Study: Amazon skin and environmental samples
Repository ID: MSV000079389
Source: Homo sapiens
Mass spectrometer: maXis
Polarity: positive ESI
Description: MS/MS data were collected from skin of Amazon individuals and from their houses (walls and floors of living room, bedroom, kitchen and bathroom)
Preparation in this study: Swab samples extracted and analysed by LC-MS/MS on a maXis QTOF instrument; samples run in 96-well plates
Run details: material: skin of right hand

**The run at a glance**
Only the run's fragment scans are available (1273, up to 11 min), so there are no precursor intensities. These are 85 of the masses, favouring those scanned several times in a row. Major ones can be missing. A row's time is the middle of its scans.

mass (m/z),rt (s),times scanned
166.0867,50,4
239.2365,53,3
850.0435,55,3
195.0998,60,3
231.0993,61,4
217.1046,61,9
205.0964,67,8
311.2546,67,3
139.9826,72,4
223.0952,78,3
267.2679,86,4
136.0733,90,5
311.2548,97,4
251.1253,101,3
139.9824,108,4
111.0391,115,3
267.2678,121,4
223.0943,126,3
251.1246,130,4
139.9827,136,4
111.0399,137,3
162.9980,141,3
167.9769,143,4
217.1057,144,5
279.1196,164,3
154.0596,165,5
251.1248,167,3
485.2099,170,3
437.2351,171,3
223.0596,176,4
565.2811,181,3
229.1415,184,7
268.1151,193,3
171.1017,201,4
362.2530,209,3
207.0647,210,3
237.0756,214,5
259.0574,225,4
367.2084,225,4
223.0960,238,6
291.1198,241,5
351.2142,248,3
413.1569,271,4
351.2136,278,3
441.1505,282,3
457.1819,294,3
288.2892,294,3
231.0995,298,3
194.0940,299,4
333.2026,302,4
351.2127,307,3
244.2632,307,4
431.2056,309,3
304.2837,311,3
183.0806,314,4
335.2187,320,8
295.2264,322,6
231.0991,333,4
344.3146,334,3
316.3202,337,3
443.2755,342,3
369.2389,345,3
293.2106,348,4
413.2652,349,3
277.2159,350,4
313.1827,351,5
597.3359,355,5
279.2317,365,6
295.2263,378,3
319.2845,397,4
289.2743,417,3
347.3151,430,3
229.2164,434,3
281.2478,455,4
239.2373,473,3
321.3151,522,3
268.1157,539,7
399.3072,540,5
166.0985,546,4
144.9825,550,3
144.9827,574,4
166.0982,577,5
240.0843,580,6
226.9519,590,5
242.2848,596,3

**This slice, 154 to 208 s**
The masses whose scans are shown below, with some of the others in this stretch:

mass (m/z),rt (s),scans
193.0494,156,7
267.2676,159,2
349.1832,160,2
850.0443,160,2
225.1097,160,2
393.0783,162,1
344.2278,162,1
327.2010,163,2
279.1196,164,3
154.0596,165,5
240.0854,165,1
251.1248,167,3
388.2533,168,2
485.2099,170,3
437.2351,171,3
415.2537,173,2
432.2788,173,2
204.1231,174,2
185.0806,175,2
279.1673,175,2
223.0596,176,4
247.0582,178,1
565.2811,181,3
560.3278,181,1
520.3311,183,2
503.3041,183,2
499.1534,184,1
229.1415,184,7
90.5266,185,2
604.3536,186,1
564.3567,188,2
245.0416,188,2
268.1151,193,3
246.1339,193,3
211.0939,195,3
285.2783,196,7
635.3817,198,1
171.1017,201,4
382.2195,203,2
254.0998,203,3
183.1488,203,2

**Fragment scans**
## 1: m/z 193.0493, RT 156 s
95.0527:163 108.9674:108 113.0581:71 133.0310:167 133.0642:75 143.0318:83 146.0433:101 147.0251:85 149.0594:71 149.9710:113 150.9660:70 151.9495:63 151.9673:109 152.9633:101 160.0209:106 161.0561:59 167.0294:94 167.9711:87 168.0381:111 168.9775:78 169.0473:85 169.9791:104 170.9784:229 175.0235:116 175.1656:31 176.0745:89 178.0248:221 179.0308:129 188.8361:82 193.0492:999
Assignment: Best ion formula, uncertain: C10H9O4+. Some main peaks are unassigned, so the spectrum may be mixed.

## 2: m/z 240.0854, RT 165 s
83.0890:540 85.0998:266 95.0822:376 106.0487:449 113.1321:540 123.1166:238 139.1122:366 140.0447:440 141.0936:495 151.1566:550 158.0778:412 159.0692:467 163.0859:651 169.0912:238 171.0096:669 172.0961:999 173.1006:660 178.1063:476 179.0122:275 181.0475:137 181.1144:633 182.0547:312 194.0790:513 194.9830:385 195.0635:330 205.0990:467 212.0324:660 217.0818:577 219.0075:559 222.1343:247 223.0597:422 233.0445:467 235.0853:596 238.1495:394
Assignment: Neutral losses: NH3 to 223.0597, CH3NO to 195.0635, CH2O2 to 194.0790.

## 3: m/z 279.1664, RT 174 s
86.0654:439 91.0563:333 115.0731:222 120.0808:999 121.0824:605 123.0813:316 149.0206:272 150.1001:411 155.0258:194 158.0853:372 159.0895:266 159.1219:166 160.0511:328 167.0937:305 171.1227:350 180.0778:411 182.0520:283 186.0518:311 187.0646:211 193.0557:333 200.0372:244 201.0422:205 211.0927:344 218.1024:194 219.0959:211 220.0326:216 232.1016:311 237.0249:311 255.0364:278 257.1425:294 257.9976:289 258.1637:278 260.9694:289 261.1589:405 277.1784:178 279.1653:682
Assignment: Not annotated.

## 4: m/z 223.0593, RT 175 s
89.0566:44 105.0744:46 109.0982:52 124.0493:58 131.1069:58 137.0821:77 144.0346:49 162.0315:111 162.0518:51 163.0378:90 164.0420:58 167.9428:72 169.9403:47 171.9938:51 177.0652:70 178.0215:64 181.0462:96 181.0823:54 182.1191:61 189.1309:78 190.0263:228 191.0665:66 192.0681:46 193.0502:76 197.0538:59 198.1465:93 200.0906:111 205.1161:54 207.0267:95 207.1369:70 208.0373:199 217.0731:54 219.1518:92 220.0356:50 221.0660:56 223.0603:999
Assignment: Composition C11H11O5+; not identified further. This scan alone may not settle the call.

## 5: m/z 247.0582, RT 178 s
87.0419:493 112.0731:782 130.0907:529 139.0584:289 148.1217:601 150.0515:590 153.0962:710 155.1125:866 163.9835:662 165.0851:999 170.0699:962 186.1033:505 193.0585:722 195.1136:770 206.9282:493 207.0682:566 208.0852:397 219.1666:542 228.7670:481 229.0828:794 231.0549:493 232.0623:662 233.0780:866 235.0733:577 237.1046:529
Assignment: Composition C11H12NaO5+; not identified further. Another ion of the same compound would help confirm this. Some main peaks are unassigned, so the spectrum may be mixed.

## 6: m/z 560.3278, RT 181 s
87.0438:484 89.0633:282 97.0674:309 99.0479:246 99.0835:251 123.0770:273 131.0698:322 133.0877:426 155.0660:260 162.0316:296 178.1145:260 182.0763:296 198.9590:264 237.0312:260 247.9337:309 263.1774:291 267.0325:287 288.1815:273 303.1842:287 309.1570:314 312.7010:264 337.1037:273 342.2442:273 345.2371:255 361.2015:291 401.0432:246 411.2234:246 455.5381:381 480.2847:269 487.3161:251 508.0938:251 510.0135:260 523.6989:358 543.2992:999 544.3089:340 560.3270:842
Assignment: Neutral losses: NH3 to 543.2992. Fragments with one fitting formula: 87.0438 C4H7O2+.

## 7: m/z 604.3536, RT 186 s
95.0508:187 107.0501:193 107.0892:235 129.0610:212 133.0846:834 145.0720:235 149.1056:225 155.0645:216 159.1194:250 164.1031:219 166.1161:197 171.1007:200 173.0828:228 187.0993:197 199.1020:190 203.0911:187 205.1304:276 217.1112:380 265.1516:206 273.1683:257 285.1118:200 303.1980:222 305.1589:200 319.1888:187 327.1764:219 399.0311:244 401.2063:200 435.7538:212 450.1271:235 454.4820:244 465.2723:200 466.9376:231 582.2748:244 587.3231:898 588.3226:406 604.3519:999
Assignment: Fragments with one fitting formula: 107.0501 C7H7O+.

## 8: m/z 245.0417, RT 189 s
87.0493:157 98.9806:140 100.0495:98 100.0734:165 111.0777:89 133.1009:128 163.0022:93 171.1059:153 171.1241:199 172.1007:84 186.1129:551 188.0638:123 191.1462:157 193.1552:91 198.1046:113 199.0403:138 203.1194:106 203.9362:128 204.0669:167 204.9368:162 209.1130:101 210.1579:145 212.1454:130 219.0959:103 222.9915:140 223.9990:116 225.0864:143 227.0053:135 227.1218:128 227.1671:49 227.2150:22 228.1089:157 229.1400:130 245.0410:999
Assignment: Best ion formula, uncertain: C11H10NaO5+. Another ion of the same compound would help confirm this. Some main peaks are unassigned, so the spectrum may be mixed.

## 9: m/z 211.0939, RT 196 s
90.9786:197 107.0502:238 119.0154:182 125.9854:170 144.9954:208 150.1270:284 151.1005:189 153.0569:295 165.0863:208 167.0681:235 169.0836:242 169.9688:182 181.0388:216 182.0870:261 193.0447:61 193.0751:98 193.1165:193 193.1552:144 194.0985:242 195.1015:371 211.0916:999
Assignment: Neutral losses: C2H2O to 169.0836.

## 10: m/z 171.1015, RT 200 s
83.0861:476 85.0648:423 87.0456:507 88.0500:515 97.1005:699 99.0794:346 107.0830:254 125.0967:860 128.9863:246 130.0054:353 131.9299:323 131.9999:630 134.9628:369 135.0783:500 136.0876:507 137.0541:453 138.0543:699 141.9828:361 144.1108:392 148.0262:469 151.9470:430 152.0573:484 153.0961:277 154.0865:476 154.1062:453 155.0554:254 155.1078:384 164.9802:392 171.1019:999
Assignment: C9H15O3+; most likely C9H14O3 as [M+H]+. No structure assigned. Some main peaks are unassigned, so the spectrum may be mixed.

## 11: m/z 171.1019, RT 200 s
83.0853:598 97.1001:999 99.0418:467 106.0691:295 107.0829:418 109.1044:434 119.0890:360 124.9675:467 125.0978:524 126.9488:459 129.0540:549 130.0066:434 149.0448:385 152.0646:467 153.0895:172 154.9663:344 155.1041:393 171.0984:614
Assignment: Neutral losses: C3H6 to 129.0540, C2H2O3 to 97.1001. Fragments with one fitting formula: 83.0853 C6H11+.

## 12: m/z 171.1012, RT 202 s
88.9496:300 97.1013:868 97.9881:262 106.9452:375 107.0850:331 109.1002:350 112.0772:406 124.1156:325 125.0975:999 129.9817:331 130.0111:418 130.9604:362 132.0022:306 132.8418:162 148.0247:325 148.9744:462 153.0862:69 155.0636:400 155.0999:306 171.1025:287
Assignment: C9H15O3+; most likely C9H14O3 as [M+H]+. No structure assigned. Some main peaks are unassigned, so the spectrum may be mixed.

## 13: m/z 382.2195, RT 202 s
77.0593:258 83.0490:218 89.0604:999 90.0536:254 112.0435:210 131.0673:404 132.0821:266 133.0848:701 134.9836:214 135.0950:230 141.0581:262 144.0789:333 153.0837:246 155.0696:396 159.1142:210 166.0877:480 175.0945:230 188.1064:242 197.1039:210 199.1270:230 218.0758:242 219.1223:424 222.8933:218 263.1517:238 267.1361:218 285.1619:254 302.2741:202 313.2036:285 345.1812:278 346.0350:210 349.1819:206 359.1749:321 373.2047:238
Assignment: Fragments with one fitting formula: 89.0604 C4H9O2+, 77.0593 C3H9O2+.

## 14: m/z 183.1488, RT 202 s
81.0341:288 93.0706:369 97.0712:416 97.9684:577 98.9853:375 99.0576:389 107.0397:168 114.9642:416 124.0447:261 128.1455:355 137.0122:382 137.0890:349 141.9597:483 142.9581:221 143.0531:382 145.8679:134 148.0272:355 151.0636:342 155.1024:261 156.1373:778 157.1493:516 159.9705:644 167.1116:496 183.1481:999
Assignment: Composition C10H19N2O+; not identified further. This scan alone may not settle the call. Some main peaks are unassigned, so the spectrum may be mixed.

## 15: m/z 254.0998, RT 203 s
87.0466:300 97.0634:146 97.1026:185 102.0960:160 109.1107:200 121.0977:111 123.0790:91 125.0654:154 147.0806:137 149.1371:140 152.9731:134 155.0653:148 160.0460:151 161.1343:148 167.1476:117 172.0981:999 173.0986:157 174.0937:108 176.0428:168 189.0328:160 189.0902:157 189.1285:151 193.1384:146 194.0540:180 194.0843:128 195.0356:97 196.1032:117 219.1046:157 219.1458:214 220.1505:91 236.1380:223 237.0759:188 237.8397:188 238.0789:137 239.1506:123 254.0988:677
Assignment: Best ion formula, uncertain: C10H17NNaO5+. Another ion of the same compound would help confirm this.

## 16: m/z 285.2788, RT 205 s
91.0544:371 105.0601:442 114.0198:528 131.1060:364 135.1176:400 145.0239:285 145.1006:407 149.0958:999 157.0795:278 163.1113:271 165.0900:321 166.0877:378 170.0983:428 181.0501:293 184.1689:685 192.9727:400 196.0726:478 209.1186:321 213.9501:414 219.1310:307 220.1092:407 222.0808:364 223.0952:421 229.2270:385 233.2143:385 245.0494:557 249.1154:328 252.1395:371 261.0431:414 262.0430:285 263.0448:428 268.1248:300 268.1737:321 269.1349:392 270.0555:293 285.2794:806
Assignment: Best ion formula, uncertain: C18H37O2+. Some main peaks are unassigned, so the spectrum may be mixed.

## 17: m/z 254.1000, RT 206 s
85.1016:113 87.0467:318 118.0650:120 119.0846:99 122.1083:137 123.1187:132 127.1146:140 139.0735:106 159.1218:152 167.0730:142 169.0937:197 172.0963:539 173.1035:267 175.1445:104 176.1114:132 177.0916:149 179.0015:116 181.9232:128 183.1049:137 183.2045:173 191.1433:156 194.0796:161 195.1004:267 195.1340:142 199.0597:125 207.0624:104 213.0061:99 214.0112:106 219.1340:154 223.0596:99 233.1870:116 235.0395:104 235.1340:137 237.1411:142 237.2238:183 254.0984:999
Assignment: Best ion formula, uncertain: C10H17NNaO5+. Another ion of the same compound would help confirm this.

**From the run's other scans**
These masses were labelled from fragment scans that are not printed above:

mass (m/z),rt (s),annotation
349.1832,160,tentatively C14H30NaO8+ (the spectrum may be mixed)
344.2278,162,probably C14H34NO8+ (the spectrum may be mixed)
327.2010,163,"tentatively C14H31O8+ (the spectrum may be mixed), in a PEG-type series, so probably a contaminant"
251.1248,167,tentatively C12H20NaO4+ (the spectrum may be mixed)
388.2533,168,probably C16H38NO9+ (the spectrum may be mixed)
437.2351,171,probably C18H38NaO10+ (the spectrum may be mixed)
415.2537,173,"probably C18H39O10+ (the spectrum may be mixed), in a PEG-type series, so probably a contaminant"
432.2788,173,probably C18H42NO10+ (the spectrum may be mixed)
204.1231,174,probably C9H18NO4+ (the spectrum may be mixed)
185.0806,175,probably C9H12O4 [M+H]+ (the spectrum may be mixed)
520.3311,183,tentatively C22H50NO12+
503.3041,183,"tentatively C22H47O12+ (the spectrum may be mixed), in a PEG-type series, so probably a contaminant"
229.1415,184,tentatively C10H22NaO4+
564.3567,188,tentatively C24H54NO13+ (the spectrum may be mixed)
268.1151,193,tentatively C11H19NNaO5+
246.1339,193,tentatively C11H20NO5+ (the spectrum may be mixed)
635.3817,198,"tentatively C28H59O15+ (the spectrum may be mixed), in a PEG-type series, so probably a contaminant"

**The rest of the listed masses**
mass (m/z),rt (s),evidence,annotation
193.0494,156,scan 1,tentatively C10H9O4+ (the spectrum may be mixed)
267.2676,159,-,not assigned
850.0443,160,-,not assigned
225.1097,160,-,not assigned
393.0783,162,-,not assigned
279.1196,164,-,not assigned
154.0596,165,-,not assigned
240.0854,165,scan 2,not assigned
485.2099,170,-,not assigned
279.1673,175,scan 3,not assigned
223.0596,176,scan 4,probably C11H11O5+
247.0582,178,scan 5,probably C11H12NaO5+ (the spectrum may be mixed)
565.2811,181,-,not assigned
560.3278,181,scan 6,not assigned
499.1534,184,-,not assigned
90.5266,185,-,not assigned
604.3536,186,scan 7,not assigned
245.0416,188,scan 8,tentatively C11H10NaO5+ (the spectrum may be mixed)
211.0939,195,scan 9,not assigned
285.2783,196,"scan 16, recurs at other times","tentatively C18H37O2+ (the spectrum may be mixed) (perhaps background, or a peak's tail)"
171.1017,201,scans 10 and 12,probably C9H14O3 [M+H]+ (the spectrum may be mixed)
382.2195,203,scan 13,not assigned
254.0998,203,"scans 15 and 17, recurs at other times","tentatively C10H17NNaO5+ (perhaps background, or a peak's tail)"
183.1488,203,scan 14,probably C10H19N2O+ (the spectrum may be mixed)